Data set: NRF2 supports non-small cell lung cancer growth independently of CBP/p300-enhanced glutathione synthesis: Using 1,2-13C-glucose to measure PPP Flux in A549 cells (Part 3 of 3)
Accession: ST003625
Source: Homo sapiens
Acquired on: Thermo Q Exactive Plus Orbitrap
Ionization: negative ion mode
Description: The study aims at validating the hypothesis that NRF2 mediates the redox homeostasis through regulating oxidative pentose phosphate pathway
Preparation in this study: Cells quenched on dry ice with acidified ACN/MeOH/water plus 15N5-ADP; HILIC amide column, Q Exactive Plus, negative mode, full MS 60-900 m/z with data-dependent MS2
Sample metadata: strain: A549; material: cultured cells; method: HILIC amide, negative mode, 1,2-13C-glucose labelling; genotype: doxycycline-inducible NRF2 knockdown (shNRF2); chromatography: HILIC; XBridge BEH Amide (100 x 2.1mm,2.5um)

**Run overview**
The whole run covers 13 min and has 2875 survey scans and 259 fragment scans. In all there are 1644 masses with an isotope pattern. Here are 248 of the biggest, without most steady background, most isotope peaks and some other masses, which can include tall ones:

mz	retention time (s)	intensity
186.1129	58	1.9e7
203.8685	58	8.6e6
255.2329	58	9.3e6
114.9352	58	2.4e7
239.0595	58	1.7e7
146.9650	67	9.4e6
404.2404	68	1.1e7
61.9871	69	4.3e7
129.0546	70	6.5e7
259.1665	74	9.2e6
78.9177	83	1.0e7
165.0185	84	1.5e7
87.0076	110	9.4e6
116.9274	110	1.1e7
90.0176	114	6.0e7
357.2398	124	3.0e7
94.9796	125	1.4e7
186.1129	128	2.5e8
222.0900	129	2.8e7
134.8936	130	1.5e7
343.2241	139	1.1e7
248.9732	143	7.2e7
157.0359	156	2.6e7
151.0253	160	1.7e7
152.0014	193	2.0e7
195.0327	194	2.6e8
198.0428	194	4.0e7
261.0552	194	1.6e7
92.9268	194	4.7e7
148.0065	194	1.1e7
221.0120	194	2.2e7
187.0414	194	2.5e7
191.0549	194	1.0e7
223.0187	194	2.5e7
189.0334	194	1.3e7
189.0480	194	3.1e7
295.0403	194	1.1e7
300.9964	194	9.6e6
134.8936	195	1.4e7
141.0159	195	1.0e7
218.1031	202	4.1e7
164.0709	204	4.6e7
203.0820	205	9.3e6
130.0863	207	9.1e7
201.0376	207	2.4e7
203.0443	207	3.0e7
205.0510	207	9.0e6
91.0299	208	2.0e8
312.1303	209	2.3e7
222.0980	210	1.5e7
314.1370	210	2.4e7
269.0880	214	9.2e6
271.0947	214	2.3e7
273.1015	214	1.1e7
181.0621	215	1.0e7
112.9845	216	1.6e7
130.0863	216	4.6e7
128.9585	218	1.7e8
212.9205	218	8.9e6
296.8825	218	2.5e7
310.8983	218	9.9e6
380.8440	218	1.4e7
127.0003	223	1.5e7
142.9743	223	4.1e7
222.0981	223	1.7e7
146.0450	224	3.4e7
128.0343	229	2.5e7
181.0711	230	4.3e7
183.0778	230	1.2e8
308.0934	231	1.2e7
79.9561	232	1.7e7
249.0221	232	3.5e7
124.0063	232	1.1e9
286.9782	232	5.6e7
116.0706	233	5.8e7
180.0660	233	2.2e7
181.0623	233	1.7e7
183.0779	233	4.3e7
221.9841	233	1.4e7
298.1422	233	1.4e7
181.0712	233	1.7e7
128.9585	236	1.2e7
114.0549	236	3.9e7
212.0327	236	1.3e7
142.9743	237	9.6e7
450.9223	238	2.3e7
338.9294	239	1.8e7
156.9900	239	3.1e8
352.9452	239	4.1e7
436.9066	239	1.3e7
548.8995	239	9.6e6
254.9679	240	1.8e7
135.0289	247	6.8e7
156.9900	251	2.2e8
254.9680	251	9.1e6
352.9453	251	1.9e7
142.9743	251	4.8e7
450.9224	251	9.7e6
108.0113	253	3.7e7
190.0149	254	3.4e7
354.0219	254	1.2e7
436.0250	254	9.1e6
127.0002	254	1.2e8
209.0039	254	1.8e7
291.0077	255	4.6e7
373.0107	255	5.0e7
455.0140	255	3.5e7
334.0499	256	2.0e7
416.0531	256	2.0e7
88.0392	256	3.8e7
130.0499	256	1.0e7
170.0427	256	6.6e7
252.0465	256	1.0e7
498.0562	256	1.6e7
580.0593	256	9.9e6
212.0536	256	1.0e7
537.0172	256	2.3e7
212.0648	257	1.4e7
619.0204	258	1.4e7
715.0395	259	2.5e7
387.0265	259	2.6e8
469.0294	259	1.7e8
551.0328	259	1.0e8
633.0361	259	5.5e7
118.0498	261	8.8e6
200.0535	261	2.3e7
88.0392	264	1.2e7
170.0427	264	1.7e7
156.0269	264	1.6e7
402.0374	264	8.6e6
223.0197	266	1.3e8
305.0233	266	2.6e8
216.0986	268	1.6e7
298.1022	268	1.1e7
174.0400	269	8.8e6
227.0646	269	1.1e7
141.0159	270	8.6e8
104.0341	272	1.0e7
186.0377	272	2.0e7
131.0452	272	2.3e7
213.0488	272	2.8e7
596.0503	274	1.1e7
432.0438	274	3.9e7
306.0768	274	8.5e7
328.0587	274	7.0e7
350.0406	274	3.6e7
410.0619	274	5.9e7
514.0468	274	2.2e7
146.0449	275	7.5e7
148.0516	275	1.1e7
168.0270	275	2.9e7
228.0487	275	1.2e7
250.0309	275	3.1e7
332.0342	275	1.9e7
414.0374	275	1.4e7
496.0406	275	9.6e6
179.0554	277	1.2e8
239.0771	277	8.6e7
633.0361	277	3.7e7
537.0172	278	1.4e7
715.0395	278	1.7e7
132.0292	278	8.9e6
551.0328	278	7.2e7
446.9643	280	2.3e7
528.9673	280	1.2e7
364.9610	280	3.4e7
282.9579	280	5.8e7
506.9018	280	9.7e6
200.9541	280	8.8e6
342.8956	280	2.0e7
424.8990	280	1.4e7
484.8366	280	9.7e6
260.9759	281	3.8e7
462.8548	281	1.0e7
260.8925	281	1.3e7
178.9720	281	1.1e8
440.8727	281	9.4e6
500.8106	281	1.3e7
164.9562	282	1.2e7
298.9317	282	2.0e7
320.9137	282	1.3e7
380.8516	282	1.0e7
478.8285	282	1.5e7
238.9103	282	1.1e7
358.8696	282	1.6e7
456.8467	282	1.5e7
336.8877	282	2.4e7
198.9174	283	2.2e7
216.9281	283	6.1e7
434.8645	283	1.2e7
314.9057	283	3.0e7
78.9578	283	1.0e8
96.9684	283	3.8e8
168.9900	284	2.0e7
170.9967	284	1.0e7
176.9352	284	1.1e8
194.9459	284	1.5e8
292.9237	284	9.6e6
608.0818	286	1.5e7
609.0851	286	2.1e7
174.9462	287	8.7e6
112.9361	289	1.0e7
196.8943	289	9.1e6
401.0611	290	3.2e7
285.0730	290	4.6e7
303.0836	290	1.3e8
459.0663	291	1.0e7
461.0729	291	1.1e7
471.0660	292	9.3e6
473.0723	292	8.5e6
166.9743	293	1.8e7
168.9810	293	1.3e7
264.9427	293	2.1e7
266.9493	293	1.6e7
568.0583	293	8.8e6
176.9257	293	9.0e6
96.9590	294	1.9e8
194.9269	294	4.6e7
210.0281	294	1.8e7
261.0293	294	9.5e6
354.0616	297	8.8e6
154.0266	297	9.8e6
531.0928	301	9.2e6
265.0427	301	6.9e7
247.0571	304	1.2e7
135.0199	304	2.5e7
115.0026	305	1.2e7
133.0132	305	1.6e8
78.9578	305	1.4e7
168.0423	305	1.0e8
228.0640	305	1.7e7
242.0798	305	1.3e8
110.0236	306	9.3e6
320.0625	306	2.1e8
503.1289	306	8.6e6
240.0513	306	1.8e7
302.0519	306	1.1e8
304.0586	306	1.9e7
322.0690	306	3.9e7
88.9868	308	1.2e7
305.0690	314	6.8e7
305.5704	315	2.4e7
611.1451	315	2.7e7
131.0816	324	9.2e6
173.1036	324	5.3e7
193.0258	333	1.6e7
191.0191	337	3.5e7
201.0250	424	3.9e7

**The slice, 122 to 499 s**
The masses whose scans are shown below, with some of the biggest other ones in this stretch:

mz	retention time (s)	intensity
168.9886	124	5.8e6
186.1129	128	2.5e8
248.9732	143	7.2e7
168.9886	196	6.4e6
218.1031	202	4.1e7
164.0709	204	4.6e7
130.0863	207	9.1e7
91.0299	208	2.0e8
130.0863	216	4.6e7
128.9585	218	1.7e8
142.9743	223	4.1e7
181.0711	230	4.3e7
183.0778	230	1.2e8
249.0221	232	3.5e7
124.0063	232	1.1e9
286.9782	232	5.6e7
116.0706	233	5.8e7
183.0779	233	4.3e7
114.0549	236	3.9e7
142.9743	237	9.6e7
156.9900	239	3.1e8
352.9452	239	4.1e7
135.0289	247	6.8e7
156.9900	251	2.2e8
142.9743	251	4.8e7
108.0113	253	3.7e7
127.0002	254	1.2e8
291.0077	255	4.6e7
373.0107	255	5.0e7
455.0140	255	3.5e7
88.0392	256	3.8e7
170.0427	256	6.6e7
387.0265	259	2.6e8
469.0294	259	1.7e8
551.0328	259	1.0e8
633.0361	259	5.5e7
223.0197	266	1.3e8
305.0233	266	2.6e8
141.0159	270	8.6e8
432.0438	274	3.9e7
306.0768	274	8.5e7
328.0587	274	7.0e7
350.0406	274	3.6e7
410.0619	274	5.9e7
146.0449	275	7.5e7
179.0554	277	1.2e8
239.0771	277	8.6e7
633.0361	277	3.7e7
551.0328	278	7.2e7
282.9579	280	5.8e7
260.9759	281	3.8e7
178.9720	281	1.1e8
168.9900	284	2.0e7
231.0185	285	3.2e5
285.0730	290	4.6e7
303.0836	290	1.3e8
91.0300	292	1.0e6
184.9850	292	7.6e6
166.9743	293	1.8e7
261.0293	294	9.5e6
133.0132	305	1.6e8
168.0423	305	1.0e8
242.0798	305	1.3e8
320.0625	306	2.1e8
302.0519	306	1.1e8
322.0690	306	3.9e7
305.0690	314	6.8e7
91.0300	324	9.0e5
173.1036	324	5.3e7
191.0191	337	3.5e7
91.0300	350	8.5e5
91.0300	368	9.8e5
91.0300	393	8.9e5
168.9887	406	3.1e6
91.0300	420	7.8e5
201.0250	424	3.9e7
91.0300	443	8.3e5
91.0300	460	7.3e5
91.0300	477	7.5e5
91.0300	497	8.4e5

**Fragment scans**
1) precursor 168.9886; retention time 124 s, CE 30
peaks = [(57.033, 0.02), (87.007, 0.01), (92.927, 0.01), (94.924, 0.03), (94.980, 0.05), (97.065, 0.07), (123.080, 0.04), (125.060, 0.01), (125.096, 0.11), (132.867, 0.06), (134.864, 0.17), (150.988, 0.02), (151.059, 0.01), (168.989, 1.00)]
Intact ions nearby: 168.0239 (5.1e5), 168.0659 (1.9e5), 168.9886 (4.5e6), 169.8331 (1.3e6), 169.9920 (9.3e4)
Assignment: Likely inorganic or metal-containing ion.

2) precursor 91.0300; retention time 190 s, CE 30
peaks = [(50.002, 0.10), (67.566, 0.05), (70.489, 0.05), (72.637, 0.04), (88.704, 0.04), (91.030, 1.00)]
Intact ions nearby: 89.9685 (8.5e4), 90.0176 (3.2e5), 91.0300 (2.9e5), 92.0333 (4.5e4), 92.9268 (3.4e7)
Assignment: Ion formula C5H3N2-; adduct and structure open. A better scan would help confirm this.

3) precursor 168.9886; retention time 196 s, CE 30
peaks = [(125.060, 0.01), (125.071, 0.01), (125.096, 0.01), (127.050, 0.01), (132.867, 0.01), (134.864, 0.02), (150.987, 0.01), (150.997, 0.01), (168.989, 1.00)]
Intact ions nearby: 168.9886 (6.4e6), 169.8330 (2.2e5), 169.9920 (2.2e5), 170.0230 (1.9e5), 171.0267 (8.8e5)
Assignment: Likely inorganic or metal-containing ion. A better scan would help confirm this.

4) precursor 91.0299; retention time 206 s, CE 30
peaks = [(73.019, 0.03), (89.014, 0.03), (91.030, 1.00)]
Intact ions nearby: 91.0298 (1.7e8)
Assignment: Ion formula probably C5H3N2-. A better scan would help confirm this.

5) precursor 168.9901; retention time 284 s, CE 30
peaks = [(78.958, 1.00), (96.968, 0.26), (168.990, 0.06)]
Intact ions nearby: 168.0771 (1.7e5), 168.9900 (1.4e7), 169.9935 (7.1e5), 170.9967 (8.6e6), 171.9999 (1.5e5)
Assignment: [M-H]- of C3H7O6P, probably Glyceraldehyde 3-phosphate, O=CC(O)COP(=O)(O)O.
Annotated peaks:
m/z 168.990 precursor
m/z 96.968 H2O4P- dihydrogen phosphate
m/z 78.958 O3P- metaphosphate
Structure candidates for C3H7O6P [M-H]-, most likely first:
Glyceraldehyde 3-phosphate, O=CC(O)COP(=O)(O)O, p=0.74
other, p=0.26

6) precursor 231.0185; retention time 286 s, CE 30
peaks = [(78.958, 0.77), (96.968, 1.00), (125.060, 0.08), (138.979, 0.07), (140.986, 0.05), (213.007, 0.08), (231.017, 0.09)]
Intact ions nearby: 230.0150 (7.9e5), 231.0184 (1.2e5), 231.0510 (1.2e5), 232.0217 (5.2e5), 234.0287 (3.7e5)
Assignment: Likely inorganic or metal-containing ion.

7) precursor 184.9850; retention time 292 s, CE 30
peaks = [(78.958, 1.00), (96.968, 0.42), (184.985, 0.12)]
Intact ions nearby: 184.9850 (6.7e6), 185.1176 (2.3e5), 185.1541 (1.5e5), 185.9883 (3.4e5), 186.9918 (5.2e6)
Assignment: Tentatively 3-phosphoglyceric acid, O=C(O)C(O)COP(=O)(O)O (C3H7O7P, [M-H]-).
Annotated peaks:
m/z 184.985 precursor
m/z 96.968 H2O4P-
m/z 78.958 O3P-
Structure candidates for C3H7O7P [M-H]-, most likely first:
3-phosphoglyceric acid, O=C(O)C(O)COP(=O)(O)O, p=0.59
2-phosphoglyceric acid, O=C(O)C(CO)OP(=O)(O)O, p=0.22
phosphono 2,3-dihydroxypropanoate, O=C(OP(=O)(O)O)C(O)CO, p=0.03
other, p=0.16

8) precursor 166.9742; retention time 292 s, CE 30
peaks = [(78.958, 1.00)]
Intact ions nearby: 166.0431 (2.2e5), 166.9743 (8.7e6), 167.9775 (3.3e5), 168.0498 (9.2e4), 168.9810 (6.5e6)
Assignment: Appears at about the same time as scan 7, and together they fit one molecule, C3H7O7P, as [M-H]- there and [M-H-H2O]- here. The ion is then C3H4O6P-.
Annotated peaks:
m/z 78.958 O3P-

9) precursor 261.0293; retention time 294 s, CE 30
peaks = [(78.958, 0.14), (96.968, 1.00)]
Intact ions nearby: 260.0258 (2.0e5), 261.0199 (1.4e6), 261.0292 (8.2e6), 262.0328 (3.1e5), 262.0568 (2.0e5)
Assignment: Likely inorganic or metal-containing ion.

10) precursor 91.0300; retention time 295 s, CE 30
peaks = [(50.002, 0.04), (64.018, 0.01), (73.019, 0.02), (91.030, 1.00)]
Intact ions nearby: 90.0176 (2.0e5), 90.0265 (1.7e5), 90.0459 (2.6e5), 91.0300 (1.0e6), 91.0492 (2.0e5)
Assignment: Likely formula C5H4N2 ([M-H]-, ion C5H3N2-). A better scan would help confirm this.
Annotated peaks:
m/z 91.030 precursor
m/z 64.018 C4H2N-
m/z 50.002 C3N-

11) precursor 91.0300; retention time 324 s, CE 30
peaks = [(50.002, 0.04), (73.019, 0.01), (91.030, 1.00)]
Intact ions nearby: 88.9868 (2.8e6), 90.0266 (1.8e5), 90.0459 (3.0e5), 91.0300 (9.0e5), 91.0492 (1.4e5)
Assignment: Likely formula C5H4N2 ([M-H]-, ion C5H3N2-). A better scan would help confirm this.
Annotated peaks:
m/z 91.030 precursor
m/z 50.002 C3N-
Structure candidates for C5H4N2 [M-H]-, most likely first:
Pyrrole-2-carbonitrile, N#Cc1ccc[nH]1, p=0.21
1H-pyrrole-3-carbonitrile, N#Cc1cc[nH]c1, p=0.09
other, p=0.70

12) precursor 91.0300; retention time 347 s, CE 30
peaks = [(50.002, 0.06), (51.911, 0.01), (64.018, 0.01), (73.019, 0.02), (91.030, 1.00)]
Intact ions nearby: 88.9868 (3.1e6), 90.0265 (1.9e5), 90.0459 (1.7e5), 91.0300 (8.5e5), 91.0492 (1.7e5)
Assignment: Likely formula C5H4N2 ([M-H]-, ion C5H3N2-). A better scan would help confirm this.
Annotated peaks:
m/z 91.030 precursor
m/z 64.018 C4H2N-
m/z 50.002 C3N-
Structure candidates for C5H4N2 [M-H]-, most likely first:
Pyrrole-2-carbonitrile, N#Cc1ccc[nH]1, p=0.21
1H-pyrrole-3-carbonitrile, N#Cc1cc[nH]c1, p=0.09
other, p=0.70

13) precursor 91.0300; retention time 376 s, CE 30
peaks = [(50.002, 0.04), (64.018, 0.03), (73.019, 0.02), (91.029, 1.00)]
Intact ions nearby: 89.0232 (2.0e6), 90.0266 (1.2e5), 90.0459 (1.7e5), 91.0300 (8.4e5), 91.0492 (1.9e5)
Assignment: Ion formula C5H3N2-; adduct and structure open. A better scan would help confirm this.
Annotated peaks:
m/z 91.029 precursor
m/z 64.018 C4H2N-
m/z 50.002 C3N-
Structure candidates for C5H4N2 [M-H]-, most likely first:
Pyrrole-2-carbonitrile, N#Cc1ccc[nH]1, p=0.20
1H-pyrrole-3-carbonitrile, N#Cc1cc[nH]c1, p=0.10
other, p=0.70

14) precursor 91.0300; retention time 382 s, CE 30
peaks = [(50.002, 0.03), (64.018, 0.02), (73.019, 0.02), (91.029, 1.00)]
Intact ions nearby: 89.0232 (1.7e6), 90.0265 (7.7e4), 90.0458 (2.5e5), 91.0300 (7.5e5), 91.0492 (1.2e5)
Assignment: Likely formula C5H4N2 ([M-H]-, ion C5H3N2-). A better scan would help confirm this.
Annotated peaks:
m/z 91.029 precursor
m/z 64.018 C4H2N-
m/z 50.002 C3N-
Structure candidates for C5H4N2 [M-H]-, most likely first:
Pyrrole-2-carbonitrile, N#Cc1ccc[nH]1, p=0.21
1H-pyrrole-3-carbonitrile, N#Cc1cc[nH]c1, p=0.09
other, p=0.70

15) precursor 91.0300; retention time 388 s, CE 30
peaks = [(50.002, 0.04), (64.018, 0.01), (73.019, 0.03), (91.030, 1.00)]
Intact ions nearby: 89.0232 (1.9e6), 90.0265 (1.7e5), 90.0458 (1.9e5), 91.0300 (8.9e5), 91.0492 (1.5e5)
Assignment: Likely formula C5H4N2 ([M-H]-, ion C5H3N2-). A better scan would help confirm this.
Annotated peaks:
m/z 91.030 precursor
m/z 64.018 C4H2N-
m/z 50.002 C3N-
Structure candidates for C5H4N2 [M-H]-, most likely first:
Pyrrole-2-carbonitrile, N#Cc1ccc[nH]1, p=0.21
1H-pyrrole-3-carbonitrile, N#Cc1cc[nH]c1, p=0.09
other, p=0.70

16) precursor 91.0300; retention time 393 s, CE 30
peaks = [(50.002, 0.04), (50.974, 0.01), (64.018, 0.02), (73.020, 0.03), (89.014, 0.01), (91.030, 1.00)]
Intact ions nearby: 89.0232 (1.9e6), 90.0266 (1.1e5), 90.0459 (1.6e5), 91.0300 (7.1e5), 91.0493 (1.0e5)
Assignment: Ion formula C5H3N2-; adduct and structure open. A better scan would help confirm this.

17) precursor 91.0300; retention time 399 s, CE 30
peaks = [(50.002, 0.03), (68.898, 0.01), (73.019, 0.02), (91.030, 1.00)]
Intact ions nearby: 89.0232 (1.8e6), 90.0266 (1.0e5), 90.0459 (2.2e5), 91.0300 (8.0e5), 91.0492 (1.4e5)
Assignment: Ion formula C5H3N2-; adduct and structure open. A better scan would help confirm this.

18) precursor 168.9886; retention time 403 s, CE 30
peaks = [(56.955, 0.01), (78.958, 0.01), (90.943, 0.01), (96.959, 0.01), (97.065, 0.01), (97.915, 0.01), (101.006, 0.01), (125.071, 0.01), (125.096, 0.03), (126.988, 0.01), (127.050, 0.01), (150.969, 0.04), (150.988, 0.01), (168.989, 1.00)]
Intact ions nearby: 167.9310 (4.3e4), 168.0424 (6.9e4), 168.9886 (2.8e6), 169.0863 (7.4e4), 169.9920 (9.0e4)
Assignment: Likely inorganic or metal-containing ion. A better scan would help confirm this.

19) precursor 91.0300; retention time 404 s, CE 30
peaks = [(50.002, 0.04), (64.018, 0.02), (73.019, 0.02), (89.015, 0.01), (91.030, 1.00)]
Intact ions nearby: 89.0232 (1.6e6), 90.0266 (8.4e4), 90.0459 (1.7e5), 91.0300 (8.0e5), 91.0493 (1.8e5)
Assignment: Ion formula probably C5H3N2-.
Annotated peaks:
m/z 91.030 precursor
m/z 64.018 C4H2N-
m/z 50.002 C3N-
Structure candidates for C5H4N2 [M-H]-, most likely first:
Pyrrole-2-carbonitrile, N#Cc1ccc[nH]1, p=0.26
pent-2-enedinitrile, N#CC=CCC#N, p=0.06
1H-pyrrole-3-carbonitrile, N#Cc1cc[nH]c1, p=0.05
other, p=0.63

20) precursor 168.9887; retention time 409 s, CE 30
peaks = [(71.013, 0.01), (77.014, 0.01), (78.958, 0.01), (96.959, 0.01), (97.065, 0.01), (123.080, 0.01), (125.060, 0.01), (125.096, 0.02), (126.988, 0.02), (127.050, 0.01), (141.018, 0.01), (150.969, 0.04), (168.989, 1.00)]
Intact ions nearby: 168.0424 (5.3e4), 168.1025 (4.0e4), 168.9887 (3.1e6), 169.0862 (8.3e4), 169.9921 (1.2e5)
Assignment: Likely inorganic or metal-containing ion. A better scan would help confirm this.

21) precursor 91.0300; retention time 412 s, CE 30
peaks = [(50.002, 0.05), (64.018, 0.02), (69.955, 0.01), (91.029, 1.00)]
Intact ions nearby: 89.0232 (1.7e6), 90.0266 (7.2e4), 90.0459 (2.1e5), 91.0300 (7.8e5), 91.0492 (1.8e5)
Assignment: Likely formula C5H4N2 ([M-H]-, ion C5H3N2-). A better scan would help confirm this.
Annotated peaks:
m/z 91.029 precursor
m/z 64.018 C4H2N-
m/z 50.002 C3N-
Structure candidates for C5H4N2 [M-H]-, most likely first:
Pyrrole-2-carbonitrile, N#Cc1ccc[nH]1, p=0.21
1H-pyrrole-3-carbonitrile, N#Cc1cc[nH]c1, p=0.09
other, p=0.70

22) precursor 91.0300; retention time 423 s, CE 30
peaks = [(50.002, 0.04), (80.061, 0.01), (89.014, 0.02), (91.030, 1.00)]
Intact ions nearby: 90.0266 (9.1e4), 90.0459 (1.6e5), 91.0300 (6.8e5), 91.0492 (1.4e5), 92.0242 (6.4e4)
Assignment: Likely formula C5H4N2 ([M-H]-, ion C5H3N2-). A better scan would help confirm this.
Annotated peaks:
m/z 91.030 precursor
m/z 50.002 C3N-
Structure candidates for C5H4N2 [M-H]-, most likely first:
Pyrrole-2-carbonitrile, N#Cc1ccc[nH]1, p=0.21
1H-pyrrole-3-carbonitrile, N#Cc1cc[nH]c1, p=0.09
other, p=0.70

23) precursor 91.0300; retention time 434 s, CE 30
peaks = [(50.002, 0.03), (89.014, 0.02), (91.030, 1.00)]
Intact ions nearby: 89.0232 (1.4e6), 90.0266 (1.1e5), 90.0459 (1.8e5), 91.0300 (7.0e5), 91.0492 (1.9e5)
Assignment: Likely formula C5H4N2 ([M-H]-, ion C5H3N2-).
Annotated peaks:
m/z 91.030 precursor
m/z 50.002 C3N-
Structure candidates for C5H4N2 [M-H]-, most likely first:
Pyrrole-2-carbonitrile, N#Cc1ccc[nH]1, p=0.23
1H-pyrrole-3-carbonitrile, N#Cc1cc[nH]c1, p=0.08
other, p=0.69

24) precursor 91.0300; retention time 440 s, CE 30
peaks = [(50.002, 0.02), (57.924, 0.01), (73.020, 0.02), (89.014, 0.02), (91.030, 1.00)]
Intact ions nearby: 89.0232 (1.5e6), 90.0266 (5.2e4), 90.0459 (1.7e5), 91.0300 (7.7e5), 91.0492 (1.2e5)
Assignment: Ion formula probably C5H3N2-. A better scan would help confirm this.

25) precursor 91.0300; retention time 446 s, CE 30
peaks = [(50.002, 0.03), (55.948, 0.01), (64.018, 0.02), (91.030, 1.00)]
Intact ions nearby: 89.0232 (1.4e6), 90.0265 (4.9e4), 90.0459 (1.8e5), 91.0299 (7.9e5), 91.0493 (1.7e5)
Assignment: Likely formula C5H4N2 ([M-H]-, ion C5H3N2-). A better scan would help confirm this.
Annotated peaks:
m/z 91.030 precursor
m/z 64.018 C4H2N-
m/z 50.002 C3N-
Structure candidates for C5H4N2 [M-H]-, most likely first:
Pyrrole-2-carbonitrile, N#Cc1ccc[nH]1, p=0.31
1H-pyrrole-3-carbonitrile, N#Cc1cc[nH]c1, p=0.05
pent-2-enedinitrile, N#CC=CCC#N, p=0.03
other, p=0.61

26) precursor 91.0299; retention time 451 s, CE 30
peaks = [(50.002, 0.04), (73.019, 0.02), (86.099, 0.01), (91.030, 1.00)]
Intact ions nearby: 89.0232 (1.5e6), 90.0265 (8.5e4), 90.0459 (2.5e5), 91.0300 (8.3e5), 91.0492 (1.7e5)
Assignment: Likely formula C5H4N2 ([M-H]-, ion C5H3N2-). A better scan would help confirm this.
Annotated peaks:
m/z 91.030 precursor
m/z 50.002 C3N-
Structure candidates for C5H4N2 [M-H]-, most likely first:
Pyrrole-2-carbonitrile, N#Cc1ccc[nH]1, p=0.31
1H-pyrrole-3-carbonitrile, N#Cc1cc[nH]c1, p=0.05
pent-2-enedinitrile, N#CC=CCC#N, p=0.03
other, p=0.61

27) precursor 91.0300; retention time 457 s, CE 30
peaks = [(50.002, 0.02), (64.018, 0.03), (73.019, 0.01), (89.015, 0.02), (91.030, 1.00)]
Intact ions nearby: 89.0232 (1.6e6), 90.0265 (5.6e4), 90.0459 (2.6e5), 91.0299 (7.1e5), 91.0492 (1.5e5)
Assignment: Likely formula C5H4N2 ([M-H]-, ion C5H3N2-). A better scan would help confirm this.
Annotated peaks:
m/z 91.030 precursor
m/z 64.018 C4H2N-
m/z 50.002 C3N-
Structure candidates for C5H4N2 [M-H]-, most likely first:
Pyrrole-2-carbonitrile, N#Cc1ccc[nH]1, p=0.31
1H-pyrrole-3-carbonitrile, N#Cc1cc[nH]c1, p=0.05
pent-2-enedinitrile, N#CC=CCC#N, p=0.03
other, p=0.61

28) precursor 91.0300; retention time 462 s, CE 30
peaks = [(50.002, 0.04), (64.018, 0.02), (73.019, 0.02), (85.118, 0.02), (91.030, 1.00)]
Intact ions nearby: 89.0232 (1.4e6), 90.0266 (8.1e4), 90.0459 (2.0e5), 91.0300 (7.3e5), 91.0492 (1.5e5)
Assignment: Likely formula C5H4N2 ([M-H]-, ion C5H3N2-). A better scan would help confirm this.
Annotated peaks:
m/z 91.030 precursor
m/z 64.018 C4H2N-
m/z 50.002 C3N-
Structure candidates for C5H4N2 [M-H]-, most likely first:
Pyrrole-2-carbonitrile, N#Cc1ccc[nH]1, p=0.34
1H-pyrrole-3-carbonitrile, N#Cc1cc[nH]c1, p=0.07
pent-2-enedinitrile, N#CC=CCC#N, p=0.03
other, p=0.56

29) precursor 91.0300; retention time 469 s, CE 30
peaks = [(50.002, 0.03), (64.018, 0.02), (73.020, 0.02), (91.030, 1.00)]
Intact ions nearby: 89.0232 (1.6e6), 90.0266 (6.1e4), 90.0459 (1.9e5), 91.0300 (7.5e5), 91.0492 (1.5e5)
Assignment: Likely formula C5H4N2 ([M-H]-, ion C5H3N2-). A better scan would help confirm this.
Annotated peaks:
m/z 91.030 precursor
m/z 64.018 C4H2N-
m/z 50.002 C3N-
Structure candidates for C5H4N2 [M-H]-, most likely first:
Pyrrole-2-carbonitrile, N#Cc1ccc[nH]1, p=0.31
1H-pyrrole-3-carbonitrile, N#Cc1cc[nH]c1, p=0.05
pent-2-enedinitrile, N#CC=CCC#N, p=0.03
other, p=0.61

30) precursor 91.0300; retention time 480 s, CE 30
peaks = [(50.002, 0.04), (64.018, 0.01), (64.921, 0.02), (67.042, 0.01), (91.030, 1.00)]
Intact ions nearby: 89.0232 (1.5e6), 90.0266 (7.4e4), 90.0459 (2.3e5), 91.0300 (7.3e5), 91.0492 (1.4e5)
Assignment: Likely formula C5H4N2 ([M-H]-, ion C5H3N2-). A better scan would help confirm this.
Annotated peaks:
m/z 91.030 precursor
m/z 64.018 C4H2N-
m/z 50.002 C3N-
Structure candidates for C5H4N2 [M-H]-, most likely first:
Pyrrole-2-carbonitrile, N#Cc1ccc[nH]1, p=0.31
1H-pyrrole-3-carbonitrile, N#Cc1cc[nH]c1, p=0.05
pent-2-enedinitrile, N#CC=CCC#N, p=0.03
other, p=0.61

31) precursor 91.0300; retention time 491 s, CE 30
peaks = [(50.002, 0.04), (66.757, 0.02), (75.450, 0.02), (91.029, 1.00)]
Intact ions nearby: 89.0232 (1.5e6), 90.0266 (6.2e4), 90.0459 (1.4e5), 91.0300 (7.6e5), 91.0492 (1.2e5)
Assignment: Likely formula C5H4N2 ([M-H]-, ion C5H3N2-). A better scan would help confirm this.
Annotated peaks:
m/z 91.029 precursor
m/z 50.002 C3N-
Structure candidates for C5H4N2 [M-H]-, most likely first:
Pyrrole-2-carbonitrile, N#Cc1ccc[nH]1, p=0.18
1H-pyrrole-3-carbonitrile, N#Cc1cc[nH]c1, p=0.08
other, p=0.74

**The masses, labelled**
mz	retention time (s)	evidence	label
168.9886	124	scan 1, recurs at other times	probably an inorganic or metal-containing ion (perhaps background, or a peak's tail)
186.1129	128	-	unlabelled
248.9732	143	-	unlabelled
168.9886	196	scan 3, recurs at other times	probably an inorganic or metal-containing ion (perhaps background, or a peak's tail)
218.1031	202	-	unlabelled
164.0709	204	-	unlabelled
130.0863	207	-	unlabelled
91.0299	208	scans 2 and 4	probably C5H3N2-
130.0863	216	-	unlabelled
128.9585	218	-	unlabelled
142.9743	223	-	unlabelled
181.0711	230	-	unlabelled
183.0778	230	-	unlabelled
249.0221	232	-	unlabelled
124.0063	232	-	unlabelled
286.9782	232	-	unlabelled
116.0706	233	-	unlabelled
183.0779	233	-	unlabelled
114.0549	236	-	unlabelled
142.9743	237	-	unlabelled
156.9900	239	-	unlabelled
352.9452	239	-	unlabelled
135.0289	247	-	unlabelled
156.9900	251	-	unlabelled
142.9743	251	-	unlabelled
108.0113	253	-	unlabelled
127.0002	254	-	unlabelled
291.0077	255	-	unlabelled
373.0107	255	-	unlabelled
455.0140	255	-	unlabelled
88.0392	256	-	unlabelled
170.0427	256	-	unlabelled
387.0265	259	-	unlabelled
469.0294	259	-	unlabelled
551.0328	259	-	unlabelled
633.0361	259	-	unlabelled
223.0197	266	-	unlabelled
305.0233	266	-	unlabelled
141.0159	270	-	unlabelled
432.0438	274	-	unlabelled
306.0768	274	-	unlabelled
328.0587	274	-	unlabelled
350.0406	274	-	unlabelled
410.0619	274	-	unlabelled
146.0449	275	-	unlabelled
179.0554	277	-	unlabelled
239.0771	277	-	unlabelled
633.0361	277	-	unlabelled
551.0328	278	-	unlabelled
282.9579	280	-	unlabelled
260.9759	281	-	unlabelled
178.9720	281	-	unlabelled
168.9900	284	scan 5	likely Glyceraldehyde 3-phosphate, C3H7O6P [M-H]-
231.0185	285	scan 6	probably an inorganic or metal-containing ion
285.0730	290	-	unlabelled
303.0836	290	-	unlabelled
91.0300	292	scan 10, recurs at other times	probably C5H4N2 [M-H]- (perhaps background, or a peak's tail)
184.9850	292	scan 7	tentatively 3-phosphoglyceric acid, C3H7O7P [M-H]-
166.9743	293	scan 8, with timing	probably [M-H-H2O]- of the molecule that gives 184.9850 (tentatively 3-phosphoglyceric acid)
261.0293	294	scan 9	probably an inorganic or metal-containing ion
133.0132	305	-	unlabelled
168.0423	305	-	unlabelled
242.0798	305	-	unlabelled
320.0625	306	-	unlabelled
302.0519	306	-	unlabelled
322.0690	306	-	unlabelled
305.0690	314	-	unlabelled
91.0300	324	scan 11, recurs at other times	probably C5H4N2 [M-H]- (perhaps background, or a peak's tail)
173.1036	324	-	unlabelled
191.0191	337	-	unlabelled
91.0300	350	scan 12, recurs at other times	probably C5H4N2 [M-H]- (perhaps background, or a peak's tail)
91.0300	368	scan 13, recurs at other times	probably C5H3N2- (perhaps background, or a peak's tail)
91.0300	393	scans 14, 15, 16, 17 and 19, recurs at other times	probably C5H4N2 [M-H]- (perhaps background, or a peak's tail)
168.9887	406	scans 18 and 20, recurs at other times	probably an inorganic or metal-containing ion (perhaps background, or a peak's tail)
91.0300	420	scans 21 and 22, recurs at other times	probably C5H4N2 [M-H]- (perhaps background, or a peak's tail)
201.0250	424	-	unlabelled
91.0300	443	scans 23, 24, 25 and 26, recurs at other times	probably C5H4N2 [M-H]- (perhaps background, or a peak's tail)
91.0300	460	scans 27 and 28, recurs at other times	probably C5H4N2 [M-H]- (perhaps background, or a peak's tail)
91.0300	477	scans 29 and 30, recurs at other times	probably C5H4N2 [M-H]- (perhaps background, or a peak's tail)
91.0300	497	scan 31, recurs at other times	probably C5H4N2 [M-H]- (perhaps background, or a peak's tail)

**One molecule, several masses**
- At 292 s, 2 masses probably come from one molecule, tentatively 3-phosphoglyceric acid (C3H7O7P): 184.9850 [M-H]- and 166.9743 [M-H-H2O]-.